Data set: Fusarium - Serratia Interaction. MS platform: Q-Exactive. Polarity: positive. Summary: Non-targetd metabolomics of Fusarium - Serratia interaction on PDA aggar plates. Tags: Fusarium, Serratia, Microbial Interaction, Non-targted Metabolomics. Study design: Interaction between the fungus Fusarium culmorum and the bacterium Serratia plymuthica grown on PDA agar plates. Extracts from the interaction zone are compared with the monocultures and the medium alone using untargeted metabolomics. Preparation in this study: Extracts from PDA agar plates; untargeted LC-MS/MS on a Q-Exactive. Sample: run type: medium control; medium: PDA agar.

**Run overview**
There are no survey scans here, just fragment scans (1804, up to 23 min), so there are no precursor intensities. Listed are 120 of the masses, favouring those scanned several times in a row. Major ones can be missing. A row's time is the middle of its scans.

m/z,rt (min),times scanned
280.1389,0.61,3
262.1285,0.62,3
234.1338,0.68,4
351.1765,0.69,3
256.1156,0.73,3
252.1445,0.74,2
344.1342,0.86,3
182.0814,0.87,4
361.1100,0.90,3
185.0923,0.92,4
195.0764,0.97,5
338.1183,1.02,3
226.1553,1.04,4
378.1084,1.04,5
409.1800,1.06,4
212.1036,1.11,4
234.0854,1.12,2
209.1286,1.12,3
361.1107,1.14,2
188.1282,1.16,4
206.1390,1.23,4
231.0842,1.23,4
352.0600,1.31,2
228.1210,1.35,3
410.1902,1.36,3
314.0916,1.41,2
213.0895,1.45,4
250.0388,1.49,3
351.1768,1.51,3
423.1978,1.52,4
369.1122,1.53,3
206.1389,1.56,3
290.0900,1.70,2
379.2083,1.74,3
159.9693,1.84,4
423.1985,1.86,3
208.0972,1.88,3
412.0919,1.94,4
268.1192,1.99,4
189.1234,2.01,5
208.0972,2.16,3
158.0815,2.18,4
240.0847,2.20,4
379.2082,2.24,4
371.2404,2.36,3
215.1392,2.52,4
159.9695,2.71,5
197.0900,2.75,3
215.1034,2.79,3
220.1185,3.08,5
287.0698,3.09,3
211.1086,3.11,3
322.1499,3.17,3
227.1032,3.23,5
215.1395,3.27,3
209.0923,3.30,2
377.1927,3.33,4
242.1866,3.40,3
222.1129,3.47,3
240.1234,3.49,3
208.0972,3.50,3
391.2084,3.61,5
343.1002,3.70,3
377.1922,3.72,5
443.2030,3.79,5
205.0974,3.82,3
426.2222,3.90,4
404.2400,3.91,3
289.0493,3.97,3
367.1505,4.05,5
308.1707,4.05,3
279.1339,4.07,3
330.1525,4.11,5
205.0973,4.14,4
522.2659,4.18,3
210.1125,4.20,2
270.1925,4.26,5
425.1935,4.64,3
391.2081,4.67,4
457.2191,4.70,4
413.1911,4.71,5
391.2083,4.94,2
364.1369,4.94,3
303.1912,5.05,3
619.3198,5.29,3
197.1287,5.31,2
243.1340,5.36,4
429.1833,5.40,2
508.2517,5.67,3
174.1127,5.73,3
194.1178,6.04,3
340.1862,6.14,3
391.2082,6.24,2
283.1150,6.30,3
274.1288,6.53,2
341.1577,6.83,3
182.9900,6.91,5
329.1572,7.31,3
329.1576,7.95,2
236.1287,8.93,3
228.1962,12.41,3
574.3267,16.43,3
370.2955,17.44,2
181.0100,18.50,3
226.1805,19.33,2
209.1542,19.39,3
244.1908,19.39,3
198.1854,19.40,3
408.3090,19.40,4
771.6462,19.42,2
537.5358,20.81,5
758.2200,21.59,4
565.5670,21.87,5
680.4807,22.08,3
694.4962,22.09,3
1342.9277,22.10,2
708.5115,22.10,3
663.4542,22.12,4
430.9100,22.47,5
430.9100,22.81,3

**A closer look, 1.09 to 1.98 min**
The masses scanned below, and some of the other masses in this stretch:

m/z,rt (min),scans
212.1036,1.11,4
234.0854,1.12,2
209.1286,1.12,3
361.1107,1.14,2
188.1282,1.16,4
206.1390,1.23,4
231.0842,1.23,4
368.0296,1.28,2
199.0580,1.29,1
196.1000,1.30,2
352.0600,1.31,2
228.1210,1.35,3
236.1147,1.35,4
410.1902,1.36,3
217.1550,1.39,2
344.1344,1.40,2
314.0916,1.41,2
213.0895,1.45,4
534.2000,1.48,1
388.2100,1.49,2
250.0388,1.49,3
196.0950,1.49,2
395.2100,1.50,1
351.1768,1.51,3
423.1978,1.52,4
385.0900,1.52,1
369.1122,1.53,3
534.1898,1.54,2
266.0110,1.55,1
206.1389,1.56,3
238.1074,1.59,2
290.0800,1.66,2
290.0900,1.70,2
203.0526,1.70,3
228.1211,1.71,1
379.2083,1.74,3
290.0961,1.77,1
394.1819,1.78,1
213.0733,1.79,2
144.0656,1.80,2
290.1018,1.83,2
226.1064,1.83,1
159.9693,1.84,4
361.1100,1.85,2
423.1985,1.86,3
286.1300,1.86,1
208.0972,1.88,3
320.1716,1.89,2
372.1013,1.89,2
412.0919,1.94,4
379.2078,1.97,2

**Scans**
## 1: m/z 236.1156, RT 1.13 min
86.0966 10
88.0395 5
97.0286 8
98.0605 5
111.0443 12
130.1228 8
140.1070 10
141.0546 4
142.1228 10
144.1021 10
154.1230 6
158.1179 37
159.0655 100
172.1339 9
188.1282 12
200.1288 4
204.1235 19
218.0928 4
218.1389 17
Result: Low-mass fragments fit 172.1339 C9H18NO2+, 158.1179 C8H16NO2+, 154.1230 C9H16NO+, 144.1021 C7H14NO2+, 142.1228 C8H16NO+, 140.1070 C8H14NO+, 130.1228 C7H16NO+, 86.0966 C5H12N+.

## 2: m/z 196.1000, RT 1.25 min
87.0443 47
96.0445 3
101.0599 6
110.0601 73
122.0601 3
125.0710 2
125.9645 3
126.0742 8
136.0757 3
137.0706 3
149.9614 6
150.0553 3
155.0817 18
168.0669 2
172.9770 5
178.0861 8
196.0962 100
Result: Likely formula C10H13NO3 ([M+H]+, ion C10H14NO3+).
Peak formulas, by exact mass:
m/z 196.0962 precursor
m/z 178.0861 C10H12NO2+ (H2O lost)
m/z 122.0601 C7H8NO+ (C3H6O2 lost)
m/z 110.0601 C6H8NO+ (C4H6O2 lost)
m/z 101.0599 C5H9O2+ (C5H5NO lost)
m/z 96.0445 C5H6NO+ (C5H8O2 lost)
m/z 87.0443 C4H7O2+ (C6H7NO lost)

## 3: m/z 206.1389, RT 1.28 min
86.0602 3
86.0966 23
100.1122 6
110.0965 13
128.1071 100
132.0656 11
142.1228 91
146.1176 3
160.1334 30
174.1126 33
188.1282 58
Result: Likely formula C9H19NO4 ([M+H]+, ion C9H20NO4+).
Possible structures for C9H19NO4 [M+H]+ (probability):
CC(C)CC(NC(C)C(O)O)C(=O)O 0.24
not listed 0.76
Peak formulas, by exact mass:
m/z 188.1282 C9H18NO3+ (H2O lost)
m/z 174.1126 C8H16NO3+ (CH4O lost)
m/z 160.1334 C8H18NO2+ (CH2O2 lost)
m/z 142.1228 C8H16NO+ (CH2O2 + H2O lost)
m/z 132.0656 C5H10NO3+ (C4H10O lost)
m/z 128.1071 C7H14NO+ (C2H6O3 lost)
m/z 110.0965 C7H12N+
m/z 100.1122 C6H14N+ (C3H6O4 lost)
m/z 86.0966 C5H12N+ (C4H8O4 lost)

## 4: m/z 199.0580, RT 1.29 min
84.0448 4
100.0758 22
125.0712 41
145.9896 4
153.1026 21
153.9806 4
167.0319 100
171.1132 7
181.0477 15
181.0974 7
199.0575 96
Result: Best ion formula, uncertain: C7H12NaO5+.
Peak formulas, by exact mass:
m/z 199.0575 precursor
m/z 181.0477 C7H10NaO4+ (H2O lost)
m/z 167.0319 C6H8NaO4+ (CH4O lost)

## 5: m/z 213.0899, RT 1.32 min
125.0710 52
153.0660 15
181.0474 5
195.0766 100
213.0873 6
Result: Best ion formula, uncertain: C9H13N2O4+.
Peak formulas, by exact mass:
m/z 213.0873 precursor
m/z 195.0766 C9H11N2O3+ (H2O lost)
m/z 153.0660 C7H9N2O2+ (C2H4O2 lost)
m/z 125.0710 C6H9N2O+ (C3H4O3 lost)

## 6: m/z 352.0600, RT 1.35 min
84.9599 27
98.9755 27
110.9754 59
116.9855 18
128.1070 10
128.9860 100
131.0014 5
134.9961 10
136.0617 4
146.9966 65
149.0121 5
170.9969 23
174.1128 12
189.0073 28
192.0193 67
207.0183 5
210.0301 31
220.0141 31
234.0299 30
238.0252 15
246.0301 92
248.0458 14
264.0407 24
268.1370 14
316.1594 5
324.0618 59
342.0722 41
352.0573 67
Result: Low-mass fragments fit 128.1070 C7H14NO+.

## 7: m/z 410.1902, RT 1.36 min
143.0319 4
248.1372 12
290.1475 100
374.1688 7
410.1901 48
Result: Likely formula C17H29N3O7 ([M+Na]+, ion C17H29N3NaO7+). Another ion of the same compound would help confirm this.
Peak formulas, by exact mass:
m/z 410.1901 precursor
m/z 290.1475 C13H21N3NaO3+ (C4H8O4 lost)
m/z 248.1372 C11H19N3NaO2+ (C6H10O5 lost)

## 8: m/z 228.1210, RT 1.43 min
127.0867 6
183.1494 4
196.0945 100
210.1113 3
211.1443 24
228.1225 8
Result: Likely formula C9H19NO4 ([M+Na]+, ion C9H19NNaO4+). Another ion of the same compound would help confirm this.
Peak formulas, by exact mass:
m/z 228.1225 precursor
m/z 196.0945 C8H15NNaO3+ (CH4O lost)

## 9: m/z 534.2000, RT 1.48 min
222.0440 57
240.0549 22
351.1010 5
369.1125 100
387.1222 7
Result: Formula candidates: C25H33N3O8P+, score 0.14.

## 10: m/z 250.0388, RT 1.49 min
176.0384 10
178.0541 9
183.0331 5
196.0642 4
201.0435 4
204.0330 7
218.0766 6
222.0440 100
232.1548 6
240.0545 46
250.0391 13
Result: Likely calcium adduct ion: CaC10H12NO4+.

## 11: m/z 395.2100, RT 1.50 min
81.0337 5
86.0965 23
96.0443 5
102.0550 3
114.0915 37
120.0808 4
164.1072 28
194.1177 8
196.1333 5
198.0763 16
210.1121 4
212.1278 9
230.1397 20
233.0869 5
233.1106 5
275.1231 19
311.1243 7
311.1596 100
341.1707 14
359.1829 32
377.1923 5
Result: Low-mass fragments fit 164.1072 C10H14NO+, 114.0915 C6H12NO+, 86.0965 C5H12N+. Commonly read as 86.0965 (leucine or isoleucine immonium), though other structures fit.

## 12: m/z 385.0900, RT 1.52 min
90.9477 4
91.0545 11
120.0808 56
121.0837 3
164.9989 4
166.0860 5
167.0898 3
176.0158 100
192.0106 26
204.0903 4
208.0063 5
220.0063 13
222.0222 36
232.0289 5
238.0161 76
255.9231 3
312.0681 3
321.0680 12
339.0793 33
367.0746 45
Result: Low-mass fragments fit 120.0808 C8H10N+, 91.0545 C7H7+. Commonly read as 120.0808 (phenylalanine immonium), though other structures fit.

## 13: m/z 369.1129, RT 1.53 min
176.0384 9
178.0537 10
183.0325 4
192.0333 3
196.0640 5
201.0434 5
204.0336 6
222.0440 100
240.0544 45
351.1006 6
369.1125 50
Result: Formula candidates: C16H21N2O6S+, score 0.24.

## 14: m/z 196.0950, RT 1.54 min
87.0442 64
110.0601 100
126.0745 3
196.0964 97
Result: Likely formula C10H13NO3 ([M+H]+, ion C10H14NO3+).
Peak formulas, by exact mass:
m/z 196.0964 precursor
m/z 110.0601 C6H8NO+ (C4H6O2 lost)
m/z 87.0442 C4H7O2+ (C6H7NO lost)

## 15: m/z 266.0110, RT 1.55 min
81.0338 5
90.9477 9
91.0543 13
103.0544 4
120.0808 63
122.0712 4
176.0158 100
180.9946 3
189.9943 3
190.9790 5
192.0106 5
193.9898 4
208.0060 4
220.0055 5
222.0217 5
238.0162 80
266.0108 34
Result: Likely iron adduct ion: FeC10H12NO4+.

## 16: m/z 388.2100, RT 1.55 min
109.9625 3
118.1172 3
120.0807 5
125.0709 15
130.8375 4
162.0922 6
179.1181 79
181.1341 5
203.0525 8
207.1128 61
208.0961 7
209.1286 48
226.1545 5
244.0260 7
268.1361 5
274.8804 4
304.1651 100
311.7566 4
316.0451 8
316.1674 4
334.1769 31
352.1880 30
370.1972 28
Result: Likely formula C17H29N3O7 ([M+H]+, ion C17H30N3O7+).
Possible structures for C17H29N3O7 [M+H]+ (probability):
O=C(CNCCCCC1NC(=O)C2CCCN2C1=O)C(O)C(O)C(O)CO (in silico) 0.20
not listed 0.80
Peak formulas, by exact mass:
m/z 370.1972 C17H28N3O6+ (H2O lost)
m/z 352.1880 C17H26N3O5+ (2 H2O lost)
m/z 334.1769 C17H24N3O4+ (3 H2O lost)
m/z 316.1674 C17H22N3O3+
m/z 304.1651 C16H22N3O3+
m/z 226.1545 C11H20N3O2+ (C6H10O5 lost)
m/z 209.1286 C11H17N2O2+ (C6H13NO5 lost)
m/z 208.0961 C11H14NO3+ (C6H16N2O4 lost)
m/z 207.1128 C11H15N2O2+ (C6H15NO5 lost)
m/z 181.1341 C10H17N2O+
m/z 179.1181 C10H15N2O+
m/z 162.0922 C10H12NO+
m/z 125.0709 C6H9N2O+
m/z 120.0807 C8H10N+

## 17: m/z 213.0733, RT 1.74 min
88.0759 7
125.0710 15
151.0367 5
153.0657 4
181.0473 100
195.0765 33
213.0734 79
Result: Likely formula C8H14O5 ([M+Na]+, ion C8H14NaO5+).
Peak formulas, by exact mass:
m/z 213.0734 precursor
m/z 181.0473 C7H10NaO4+ (CH4O lost)
m/z 151.0367 C6H8NaO3+ (C2H6O2 lost)

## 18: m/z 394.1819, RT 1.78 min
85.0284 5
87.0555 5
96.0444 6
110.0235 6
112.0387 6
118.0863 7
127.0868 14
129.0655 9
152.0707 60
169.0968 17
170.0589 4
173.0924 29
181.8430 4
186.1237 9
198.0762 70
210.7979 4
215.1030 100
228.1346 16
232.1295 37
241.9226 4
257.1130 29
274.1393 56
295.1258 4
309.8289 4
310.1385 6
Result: Best ion formula, uncertain: C15H28N3O9+.
Peak formulas, by exact mass:
m/z 310.1385 C14H20N3O5+
m/z 274.1393 C11H20N3O5+ (C4H8O4 lost)
m/z 257.1130 C11H17N2O5+ (C4H11NO4 lost)
m/z 232.1295 C9H18N3O4+ (C6H10O5 lost)
m/z 228.1346 C10H18N3O3+ (C5H10O6 lost)
m/z 215.1030 C9H15N2O4+ (C6H13NO5 lost)
m/z 198.0762 C9H12NO4+ (C6H16N2O5 lost)
m/z 186.1237 C8H16N3O2+
m/z 173.0924 C7H13N2O3+
m/z 169.0968 C8H13N2O2+
m/z 152.0707 C8H10NO2+
m/z 129.0655 C5H9N2O2+
m/z 127.0868 C6H11N2O+
m/z 118.0863 C5H12NO2+
m/z 112.0387 C5H6NO2+
m/z 110.0235 C5H4NO2+
m/z 96.0444 C5H6NO+
m/z 87.0555 C3H7N2O+
m/z 85.0284 C4H5O2+

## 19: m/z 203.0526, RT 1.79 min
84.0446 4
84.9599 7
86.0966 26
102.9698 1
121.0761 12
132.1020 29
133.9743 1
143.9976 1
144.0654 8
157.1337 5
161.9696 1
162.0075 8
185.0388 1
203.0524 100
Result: Low-mass fragments fit 84.0446 C4H6NO+.

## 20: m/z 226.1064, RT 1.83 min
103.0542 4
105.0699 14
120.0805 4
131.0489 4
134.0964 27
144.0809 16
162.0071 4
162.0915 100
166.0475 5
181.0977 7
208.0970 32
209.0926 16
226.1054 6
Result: Best ion formula, uncertain: C11H16NO4+. Another ion of the same compound would help confirm this.
Peak formulas, by exact mass:
m/z 226.1054 precursor
m/z 208.0970 C11H14NO3+ (H2O lost)
m/z 162.0915 C10H12NO+ (CH2O2 + H2O lost)
m/z 144.0809 C10H10N+
m/z 134.0964 C9H12N+ (C2H4O4 lost)
m/z 131.0489 C9H7O+
m/z 105.0699 C8H9+ (C3H7NO4 lost)

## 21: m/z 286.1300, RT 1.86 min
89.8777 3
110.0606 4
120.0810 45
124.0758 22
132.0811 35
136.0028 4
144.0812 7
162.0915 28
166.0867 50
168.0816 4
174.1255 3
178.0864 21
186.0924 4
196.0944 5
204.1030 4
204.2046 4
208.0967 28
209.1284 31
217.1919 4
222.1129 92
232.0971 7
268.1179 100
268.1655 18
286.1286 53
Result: Best ion formula, uncertain: C13H20NO6+.
Peak formulas, by exact mass:
m/z 286.1286 precursor
m/z 268.1179 C13H18NO5+ (H2O lost)
m/z 232.0971 C13H14NO3+ (3 H2O lost)
m/z 222.1129 C12H16NO3+ (CH2O2 + H2O lost)
m/z 208.0967 C11H14NO3+ (C2H6O3 lost)
m/z 186.0924 C12H12NO+
m/z 178.0864 C10H12NO2+ (C3H8O4 lost)
m/z 168.0816 C12H10N+
m/z 166.0867 C9H12NO2+ (C4H8O4 lost)
m/z 162.0915 C10H12NO+ (C3H8O5 lost)
m/z 144.0812 C10H10N+
m/z 132.0811 C9H10N+ (C4H10O6 lost)
m/z 124.0758 C7H10NO+ (C6H10O5 lost)
m/z 120.0810 C8H10N+ (C5H10O6 lost)
m/z 110.0606 C6H8NO+ (C7H12O5 lost)

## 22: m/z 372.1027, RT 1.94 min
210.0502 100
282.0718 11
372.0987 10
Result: Formula candidates: C18H18N3O4S+, score 0.18. Precursor loses C6H10O5 to 210.0502.

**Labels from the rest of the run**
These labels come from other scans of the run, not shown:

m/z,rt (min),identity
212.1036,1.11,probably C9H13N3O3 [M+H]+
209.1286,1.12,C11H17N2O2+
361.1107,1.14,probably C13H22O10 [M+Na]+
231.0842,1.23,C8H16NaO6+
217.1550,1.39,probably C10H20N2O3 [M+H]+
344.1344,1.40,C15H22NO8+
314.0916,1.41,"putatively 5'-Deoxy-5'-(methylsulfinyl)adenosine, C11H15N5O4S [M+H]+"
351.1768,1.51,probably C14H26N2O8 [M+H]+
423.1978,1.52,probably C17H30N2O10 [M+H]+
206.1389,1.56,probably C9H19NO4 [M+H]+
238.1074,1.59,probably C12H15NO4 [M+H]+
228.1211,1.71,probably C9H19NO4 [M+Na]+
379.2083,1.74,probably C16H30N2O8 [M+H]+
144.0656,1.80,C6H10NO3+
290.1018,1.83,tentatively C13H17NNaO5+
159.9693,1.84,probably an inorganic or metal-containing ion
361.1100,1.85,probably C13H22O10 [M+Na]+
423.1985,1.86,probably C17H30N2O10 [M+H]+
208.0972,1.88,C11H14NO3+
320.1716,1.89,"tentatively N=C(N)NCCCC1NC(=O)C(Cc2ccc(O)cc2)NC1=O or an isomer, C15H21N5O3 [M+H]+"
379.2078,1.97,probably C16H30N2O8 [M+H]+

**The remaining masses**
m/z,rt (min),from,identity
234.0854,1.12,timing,probably [M+Na]+ of the molecule that gives 212.1036 (C9H13N3O3)
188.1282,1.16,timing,probably [M+H-H2O]+ of the molecule that gives 206.1390 (C9H19NO4)
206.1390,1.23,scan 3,probably C9H19NO4 [M+H]+
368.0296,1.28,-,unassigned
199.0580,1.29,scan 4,tentatively C7H12NaO5+
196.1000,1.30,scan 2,probably C10H13NO3 [M+H]+
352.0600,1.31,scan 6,unassigned
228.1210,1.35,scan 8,probably C9H19NO4 [M+Na]+
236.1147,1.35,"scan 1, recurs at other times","unassigned (perhaps background, or a peak's tail)"
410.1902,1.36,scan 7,probably C17H29N3O7 [M+Na]+
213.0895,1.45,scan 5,tentatively C9H13N2O4+
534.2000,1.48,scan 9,unassigned
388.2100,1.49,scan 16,probably C17H29N3O7 [M+H]+
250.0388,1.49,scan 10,probably a calcium adduct ion
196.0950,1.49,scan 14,probably C10H13NO3 [M+H]+
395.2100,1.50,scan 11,unassigned
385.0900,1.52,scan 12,unassigned
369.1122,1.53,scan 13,unassigned
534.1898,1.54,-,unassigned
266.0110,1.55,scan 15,probably an iron adduct ion
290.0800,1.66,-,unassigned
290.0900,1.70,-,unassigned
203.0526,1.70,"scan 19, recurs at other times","unassigned (perhaps background, or a peak's tail)"
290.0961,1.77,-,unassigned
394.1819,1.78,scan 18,tentatively C15H28N3O9+
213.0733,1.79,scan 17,probably C8H14O5 [M+Na]+
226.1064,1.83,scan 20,tentatively C11H16NO4+
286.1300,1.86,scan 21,tentatively C13H20NO6+
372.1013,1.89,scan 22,unassigned
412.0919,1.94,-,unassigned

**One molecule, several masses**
- At 1.11 min, 2 masses probably come from one molecule, C9H13N3O3: 212.1036 [M+H]+ and 234.0854 [M+Na]+.
- At 1.23 min, 2 masses probably come from one molecule, C9H19NO4: 206.1390 [M+H]+ and 188.1282 [M+H-H2O]+.